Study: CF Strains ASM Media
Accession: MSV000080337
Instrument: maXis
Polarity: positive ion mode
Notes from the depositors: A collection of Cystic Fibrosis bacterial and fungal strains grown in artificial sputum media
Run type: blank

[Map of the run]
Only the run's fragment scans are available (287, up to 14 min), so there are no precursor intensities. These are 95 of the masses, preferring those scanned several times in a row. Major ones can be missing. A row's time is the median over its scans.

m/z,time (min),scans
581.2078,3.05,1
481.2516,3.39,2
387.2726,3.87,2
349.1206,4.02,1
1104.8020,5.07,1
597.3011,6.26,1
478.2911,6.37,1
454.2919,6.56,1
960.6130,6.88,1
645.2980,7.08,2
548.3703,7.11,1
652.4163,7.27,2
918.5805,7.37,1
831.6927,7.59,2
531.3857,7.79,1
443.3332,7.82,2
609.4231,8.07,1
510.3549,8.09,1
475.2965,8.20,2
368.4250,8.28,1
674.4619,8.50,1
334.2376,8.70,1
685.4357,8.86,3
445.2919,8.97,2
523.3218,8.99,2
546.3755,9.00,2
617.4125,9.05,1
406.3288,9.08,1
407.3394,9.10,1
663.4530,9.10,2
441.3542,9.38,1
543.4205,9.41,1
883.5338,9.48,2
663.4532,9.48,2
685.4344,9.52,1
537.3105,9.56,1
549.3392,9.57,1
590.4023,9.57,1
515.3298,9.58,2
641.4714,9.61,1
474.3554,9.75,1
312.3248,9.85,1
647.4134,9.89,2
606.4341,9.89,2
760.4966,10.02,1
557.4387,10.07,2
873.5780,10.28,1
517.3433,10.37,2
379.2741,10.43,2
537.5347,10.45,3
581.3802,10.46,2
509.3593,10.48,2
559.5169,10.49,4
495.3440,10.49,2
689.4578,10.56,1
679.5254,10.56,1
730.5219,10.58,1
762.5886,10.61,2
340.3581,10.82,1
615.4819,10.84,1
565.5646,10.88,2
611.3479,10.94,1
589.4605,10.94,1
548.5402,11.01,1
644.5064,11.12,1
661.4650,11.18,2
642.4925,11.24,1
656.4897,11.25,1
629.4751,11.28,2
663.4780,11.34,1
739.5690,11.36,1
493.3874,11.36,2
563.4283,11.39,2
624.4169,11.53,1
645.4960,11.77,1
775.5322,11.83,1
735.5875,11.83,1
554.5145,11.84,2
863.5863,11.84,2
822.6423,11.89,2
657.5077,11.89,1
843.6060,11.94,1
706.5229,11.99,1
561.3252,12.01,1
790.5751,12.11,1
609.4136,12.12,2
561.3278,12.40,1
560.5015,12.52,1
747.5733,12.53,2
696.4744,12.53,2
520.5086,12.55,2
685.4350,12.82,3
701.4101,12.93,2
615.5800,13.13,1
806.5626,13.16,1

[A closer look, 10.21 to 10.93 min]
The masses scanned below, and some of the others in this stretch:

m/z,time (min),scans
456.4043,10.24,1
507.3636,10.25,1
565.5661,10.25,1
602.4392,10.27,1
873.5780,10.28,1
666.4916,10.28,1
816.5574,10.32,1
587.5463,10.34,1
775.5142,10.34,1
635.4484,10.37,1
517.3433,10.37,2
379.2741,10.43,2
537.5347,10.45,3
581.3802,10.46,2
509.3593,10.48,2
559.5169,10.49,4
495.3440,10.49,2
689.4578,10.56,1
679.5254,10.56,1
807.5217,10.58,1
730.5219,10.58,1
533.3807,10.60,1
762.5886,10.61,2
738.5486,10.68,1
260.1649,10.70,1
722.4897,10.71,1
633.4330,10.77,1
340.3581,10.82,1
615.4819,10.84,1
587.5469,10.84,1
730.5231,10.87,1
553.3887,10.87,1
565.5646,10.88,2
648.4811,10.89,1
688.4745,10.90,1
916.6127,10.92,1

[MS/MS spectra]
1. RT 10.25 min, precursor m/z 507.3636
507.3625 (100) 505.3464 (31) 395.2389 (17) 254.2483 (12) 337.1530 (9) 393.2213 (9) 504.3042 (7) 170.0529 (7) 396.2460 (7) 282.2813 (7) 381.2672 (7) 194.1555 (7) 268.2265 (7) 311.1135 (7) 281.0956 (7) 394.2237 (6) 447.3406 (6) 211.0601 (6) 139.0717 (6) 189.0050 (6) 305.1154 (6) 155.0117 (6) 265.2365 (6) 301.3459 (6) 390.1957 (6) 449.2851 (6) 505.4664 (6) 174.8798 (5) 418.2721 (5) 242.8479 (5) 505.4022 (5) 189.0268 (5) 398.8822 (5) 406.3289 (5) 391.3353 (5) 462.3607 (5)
Precursor loses C2H4O2 to 447.3406. Tentative formulas, best first: C25H51N2O8+, score 0.08. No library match.

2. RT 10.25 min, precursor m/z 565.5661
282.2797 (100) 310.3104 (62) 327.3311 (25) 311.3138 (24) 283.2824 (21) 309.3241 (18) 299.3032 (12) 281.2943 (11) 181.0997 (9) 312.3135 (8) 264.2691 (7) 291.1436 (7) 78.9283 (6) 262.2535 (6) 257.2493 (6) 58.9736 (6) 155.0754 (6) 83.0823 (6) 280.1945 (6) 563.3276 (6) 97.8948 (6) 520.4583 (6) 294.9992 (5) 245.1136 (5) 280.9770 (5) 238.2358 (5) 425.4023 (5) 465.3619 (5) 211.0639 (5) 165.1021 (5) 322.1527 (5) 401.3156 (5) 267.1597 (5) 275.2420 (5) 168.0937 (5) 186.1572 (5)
[M+H]+ of C36H72N2O2; probably N-[2-(hexadecanoylamino)ethyl]octadecanamide, CCCCCCCCCCCCCCCCCC(=O)NCCNC(=O)CCCCCCCCCCCCCCC or a near isomer. Likely class: Fatty Acyls.
Fragment ions: 310.3104: C20H40NO+; 309.3241: C20H41N2+; 282.2797: C18H36NO+; 281.2943: C18H37N2+; 264.2691: C18H34N+; 262.2535: C18H32N+; 257.2493: C16H33O2+

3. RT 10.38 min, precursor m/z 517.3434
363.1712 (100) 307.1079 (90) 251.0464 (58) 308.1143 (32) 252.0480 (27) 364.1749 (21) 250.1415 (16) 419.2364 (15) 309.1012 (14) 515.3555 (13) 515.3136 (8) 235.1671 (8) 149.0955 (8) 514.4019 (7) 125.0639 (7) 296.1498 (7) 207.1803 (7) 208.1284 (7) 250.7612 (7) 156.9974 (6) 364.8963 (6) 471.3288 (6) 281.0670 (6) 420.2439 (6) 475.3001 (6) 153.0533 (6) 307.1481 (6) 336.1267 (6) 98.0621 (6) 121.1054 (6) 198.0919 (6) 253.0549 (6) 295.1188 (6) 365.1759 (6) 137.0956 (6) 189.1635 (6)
Ion formula probably C31H50O4P+. This ion alone may not settle the call.
Fragment ions: 475.3001: C28H44O4P+ (C3H6 lost); 419.2364: C24H36O4P+ (C7H14 lost); 363.1712: C20H28O4P+; 307.1481: C17H24O3P+; 307.1079: C16H20O4P+; 251.0464: C12H12O4P+; 189.1635: C14H21+; 149.0955: C10H13O+; 137.0956: C9H13O+

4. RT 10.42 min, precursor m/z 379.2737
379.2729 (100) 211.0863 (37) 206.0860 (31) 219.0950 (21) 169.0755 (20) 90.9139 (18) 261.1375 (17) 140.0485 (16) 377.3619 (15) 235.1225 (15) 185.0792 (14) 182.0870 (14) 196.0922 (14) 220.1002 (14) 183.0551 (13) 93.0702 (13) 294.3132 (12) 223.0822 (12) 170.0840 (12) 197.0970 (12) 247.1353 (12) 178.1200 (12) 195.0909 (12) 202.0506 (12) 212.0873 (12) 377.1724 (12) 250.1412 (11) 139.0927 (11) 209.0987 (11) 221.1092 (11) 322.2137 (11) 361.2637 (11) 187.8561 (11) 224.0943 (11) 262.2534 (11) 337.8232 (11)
Precursor loses H2O to 361.2637. Low-mass fragments fit 93.0702 C7H9+. No confident formula. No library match.

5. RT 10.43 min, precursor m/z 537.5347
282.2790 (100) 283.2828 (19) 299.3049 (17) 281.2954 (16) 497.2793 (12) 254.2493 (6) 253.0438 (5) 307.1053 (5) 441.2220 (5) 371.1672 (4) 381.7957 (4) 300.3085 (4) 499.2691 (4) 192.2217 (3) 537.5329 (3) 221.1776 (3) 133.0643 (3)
[M+H]+ of C34H68N2O2; a weak lead is N-[2-(hexadecanoylamino)ethyl]hexadecanamide, CCCCCCCCCCCCCCCC(=O)NCCNC(=O)CCCCCCCCCCCCCCC or something close to it. A better scan would help confirm this.
Fragment ions: 537.5329: precursor; 299.3049: C18H39N2O+; 282.2790: C18H36NO+; 281.2954: C18H37N2+; 254.2493: C16H32NO+

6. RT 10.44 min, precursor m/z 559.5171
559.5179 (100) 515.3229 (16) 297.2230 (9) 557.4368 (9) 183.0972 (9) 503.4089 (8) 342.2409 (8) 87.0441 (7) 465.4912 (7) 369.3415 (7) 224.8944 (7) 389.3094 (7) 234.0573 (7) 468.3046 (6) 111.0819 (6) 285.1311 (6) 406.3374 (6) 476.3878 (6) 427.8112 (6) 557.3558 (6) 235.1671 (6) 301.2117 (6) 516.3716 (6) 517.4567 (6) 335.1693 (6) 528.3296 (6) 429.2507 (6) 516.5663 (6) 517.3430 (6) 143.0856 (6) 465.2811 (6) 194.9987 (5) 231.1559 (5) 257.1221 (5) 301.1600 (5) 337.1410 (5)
Comes out with scan 5, and the two masses fit one molecule, C34H68N2O2, as [M+H]+ there and [M+Na]+ here. So this ion is probably C34H68N2NaO2+.

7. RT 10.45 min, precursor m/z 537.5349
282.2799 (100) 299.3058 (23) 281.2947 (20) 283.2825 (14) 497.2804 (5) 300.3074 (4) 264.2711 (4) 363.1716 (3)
[M+H]+ of C34H68N2O2; a weak lead is N-[2-(hexadecanoylamino)ethyl]hexadecanamide, CCCCCCCCCCCCCCCC(=O)NCCNC(=O)CCCCCCCCCCCCCCC or something close to it. A better scan would help confirm this.
Fragment ions: 299.3058: C18H39N2O+; 282.2799: C18H36NO+; 281.2947: C18H37N2+

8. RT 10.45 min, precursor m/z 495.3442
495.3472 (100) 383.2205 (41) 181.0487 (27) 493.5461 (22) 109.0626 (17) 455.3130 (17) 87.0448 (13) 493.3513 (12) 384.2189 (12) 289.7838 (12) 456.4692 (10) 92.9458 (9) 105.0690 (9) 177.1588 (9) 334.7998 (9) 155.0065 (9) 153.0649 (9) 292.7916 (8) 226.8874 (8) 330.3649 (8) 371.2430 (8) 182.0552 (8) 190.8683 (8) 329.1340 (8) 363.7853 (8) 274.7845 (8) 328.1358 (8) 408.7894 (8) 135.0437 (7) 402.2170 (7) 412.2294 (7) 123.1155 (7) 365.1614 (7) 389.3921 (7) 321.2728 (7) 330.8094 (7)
Ion formula probably C30H48NaO4+.

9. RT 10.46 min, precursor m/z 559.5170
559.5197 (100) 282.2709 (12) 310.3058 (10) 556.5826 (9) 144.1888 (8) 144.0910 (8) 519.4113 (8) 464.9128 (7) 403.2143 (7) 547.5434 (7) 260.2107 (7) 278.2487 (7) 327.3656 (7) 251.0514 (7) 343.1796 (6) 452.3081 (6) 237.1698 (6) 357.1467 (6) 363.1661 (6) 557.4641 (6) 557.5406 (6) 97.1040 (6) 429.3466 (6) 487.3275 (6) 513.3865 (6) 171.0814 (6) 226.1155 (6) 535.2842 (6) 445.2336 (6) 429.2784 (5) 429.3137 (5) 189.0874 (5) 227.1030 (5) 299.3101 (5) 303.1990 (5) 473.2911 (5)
Elutes with scan 5, and the two masses fit one molecule, C34H68N2O2, as [M+H]+ there and [M+Na]+ here. So this ion is probably C34H68N2NaO2+.

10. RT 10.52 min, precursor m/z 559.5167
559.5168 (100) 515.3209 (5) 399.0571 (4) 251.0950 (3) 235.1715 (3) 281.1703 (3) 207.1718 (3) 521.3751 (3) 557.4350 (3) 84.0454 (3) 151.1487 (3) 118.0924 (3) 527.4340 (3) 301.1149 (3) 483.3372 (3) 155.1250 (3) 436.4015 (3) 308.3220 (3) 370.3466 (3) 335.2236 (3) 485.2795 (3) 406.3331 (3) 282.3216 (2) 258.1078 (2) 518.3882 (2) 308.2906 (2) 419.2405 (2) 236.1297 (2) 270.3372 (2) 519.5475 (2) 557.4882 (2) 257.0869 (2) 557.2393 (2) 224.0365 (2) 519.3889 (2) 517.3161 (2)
Comes out with scan 5, and together they fit one molecule, C34H68N2O2, as [M+H]+ there and [M+Na]+ here. So this ion is probably C34H68N2NaO2+.

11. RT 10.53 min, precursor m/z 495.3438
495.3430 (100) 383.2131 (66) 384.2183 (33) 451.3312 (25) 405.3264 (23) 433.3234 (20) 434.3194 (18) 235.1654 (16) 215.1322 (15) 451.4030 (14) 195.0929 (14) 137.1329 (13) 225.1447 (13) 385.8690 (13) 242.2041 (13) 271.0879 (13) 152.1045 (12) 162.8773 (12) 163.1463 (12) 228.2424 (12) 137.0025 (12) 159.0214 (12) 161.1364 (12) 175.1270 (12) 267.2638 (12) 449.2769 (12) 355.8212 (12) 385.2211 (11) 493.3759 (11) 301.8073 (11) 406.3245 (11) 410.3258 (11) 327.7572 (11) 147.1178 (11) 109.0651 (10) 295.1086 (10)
Low-mass fragments fit 147.1178 C11H15+, 137.1329 C10H17+. No confident formula. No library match.

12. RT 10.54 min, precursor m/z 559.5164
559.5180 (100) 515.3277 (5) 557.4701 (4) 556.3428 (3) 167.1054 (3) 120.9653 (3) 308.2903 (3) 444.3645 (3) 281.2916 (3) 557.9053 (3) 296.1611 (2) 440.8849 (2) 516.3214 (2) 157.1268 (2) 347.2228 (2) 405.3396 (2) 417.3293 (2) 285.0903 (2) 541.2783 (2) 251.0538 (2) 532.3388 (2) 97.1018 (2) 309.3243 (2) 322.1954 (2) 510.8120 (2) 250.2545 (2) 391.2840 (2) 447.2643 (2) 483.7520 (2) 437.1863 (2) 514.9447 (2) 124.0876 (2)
Elutes with scan 5, and the two masses fit one molecule, C34H68N2O2, as [M+H]+ there and [M+Na]+ here. That would make the ion C34H68N2NaO2+.

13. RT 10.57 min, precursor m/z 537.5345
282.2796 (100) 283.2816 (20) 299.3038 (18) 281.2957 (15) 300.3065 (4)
[M+H]+ of C34H68N2O2; a weak lead is N-[2-(hexadecanoylamino)ethyl]hexadecanamide, CCCCCCCCCCCCCCCC(=O)NCCNC(=O)CCCCCCCCCCCCCCC or something close to it.
Fragment ions: 299.3038: C18H39N2O+; 282.2796: C18H36NO+; 281.2957: C18H37N2+

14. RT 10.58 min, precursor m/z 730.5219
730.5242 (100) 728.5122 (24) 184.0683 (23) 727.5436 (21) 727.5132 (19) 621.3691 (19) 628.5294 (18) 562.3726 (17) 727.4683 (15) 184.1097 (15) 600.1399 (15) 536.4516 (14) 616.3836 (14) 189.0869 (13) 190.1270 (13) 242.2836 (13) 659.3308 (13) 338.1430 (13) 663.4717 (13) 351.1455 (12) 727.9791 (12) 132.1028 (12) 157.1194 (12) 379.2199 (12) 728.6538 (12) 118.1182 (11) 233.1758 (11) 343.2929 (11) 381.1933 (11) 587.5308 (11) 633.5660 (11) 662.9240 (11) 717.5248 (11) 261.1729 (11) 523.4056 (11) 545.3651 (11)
Ion formula probably C43H72NO8+. A better scan would help confirm this.

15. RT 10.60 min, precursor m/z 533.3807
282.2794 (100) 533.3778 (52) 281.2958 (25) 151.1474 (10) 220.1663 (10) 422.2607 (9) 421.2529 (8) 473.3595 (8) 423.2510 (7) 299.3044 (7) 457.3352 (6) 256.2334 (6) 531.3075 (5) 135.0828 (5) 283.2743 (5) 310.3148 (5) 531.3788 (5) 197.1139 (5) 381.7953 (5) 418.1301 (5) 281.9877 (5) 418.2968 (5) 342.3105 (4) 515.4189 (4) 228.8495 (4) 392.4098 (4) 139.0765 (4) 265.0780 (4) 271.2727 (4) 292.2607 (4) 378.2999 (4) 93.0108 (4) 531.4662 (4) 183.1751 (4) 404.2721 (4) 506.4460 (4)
Tentative formulas, best first: C27H53N2O8+, score 0.12. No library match.

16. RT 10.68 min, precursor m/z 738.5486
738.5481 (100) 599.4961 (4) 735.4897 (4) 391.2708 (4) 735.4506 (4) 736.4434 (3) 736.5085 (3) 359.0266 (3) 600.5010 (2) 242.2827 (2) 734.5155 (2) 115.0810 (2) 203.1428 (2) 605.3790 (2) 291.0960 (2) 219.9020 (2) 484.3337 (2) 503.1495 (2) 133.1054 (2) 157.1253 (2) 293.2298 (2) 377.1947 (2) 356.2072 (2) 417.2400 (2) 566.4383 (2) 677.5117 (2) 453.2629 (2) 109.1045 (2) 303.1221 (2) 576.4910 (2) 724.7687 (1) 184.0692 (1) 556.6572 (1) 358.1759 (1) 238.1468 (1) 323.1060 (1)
Composition C40H77NNaO9+; not identified further. This ion alone may not settle the call.

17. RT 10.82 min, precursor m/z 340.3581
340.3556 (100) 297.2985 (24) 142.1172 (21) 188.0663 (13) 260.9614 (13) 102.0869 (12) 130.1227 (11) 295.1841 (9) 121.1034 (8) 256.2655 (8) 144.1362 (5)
Ion formula probably C22H46NO+. A better scan would help confirm this.

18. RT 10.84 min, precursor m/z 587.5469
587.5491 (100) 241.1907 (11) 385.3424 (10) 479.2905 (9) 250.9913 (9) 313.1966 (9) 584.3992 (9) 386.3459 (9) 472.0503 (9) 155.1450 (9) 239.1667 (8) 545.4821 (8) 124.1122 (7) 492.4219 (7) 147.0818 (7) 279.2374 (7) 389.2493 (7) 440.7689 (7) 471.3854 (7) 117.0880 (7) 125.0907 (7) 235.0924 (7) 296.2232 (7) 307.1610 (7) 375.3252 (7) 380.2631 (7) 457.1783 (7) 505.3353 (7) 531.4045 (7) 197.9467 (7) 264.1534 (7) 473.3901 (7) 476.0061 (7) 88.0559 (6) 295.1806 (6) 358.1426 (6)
Ion formula probably C36H72N2NaO2+. This ion alone may not settle the call.

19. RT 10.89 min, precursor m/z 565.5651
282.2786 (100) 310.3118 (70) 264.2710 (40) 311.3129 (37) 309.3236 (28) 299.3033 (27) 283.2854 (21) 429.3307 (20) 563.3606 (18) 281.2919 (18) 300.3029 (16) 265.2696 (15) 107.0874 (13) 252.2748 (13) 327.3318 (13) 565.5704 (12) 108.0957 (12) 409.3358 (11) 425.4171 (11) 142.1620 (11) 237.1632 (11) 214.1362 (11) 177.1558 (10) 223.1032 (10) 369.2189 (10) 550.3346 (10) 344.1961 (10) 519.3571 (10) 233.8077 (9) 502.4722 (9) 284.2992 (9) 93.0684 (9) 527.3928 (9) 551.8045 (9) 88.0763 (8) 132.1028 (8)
Ion formula probably C36H73N2O2+. A better scan would help confirm this.

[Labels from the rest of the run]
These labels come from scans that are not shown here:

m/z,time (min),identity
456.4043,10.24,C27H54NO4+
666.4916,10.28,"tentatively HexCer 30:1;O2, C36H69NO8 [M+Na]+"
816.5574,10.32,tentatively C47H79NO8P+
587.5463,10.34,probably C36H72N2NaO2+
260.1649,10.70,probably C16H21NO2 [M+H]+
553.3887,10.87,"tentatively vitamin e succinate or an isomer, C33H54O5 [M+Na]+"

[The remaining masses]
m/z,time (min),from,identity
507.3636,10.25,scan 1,not assigned
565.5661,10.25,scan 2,"likely N-[2-(hexadecanoylamino)ethyl]octadecanamide or an isomer, C36H72N2O2 [M+H]+, usually a lab contaminant"
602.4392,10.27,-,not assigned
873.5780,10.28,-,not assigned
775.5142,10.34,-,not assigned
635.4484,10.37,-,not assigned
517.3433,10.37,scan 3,tentatively C31H50O4P+
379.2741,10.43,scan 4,not assigned
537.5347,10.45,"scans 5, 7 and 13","tentatively N-[2-(hexadecanoylamino)ethyl]hexadecanamide or an isomer, C34H68N2O2 [M+H]+, usually a lab contaminant"
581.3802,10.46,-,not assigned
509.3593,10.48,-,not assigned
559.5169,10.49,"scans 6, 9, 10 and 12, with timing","probably [M+Na]+ of the molecule that gives 537.5347 (tentatively N-[2-(hexadecanoylamino)ethyl]hexadecanamide or an isomer), usually a lab contaminant"
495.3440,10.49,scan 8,tentatively C30H48NaO4+
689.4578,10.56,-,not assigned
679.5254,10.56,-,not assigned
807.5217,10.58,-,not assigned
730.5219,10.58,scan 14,tentatively C43H72NO8+
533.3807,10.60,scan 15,not assigned
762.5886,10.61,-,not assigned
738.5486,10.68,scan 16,probably C40H77NNaO9+
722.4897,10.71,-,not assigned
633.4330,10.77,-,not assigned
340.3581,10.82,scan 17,tentatively C22H46NO+
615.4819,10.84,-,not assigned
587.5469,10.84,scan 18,tentatively C36H72N2NaO2+
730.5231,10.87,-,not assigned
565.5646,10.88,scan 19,tentatively C36H73N2O2+
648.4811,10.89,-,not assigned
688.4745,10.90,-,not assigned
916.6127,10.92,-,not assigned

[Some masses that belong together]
- At 10.45 min, 2 masses probably come from one molecule, tentatively N-[2-(hexadecanoylamino)ethyl]hexadecanamide or an isomer (C34H68N2O2), usually a lab contaminant: 537.5347 [M+H]+ and 559.5169 [M+Na]+.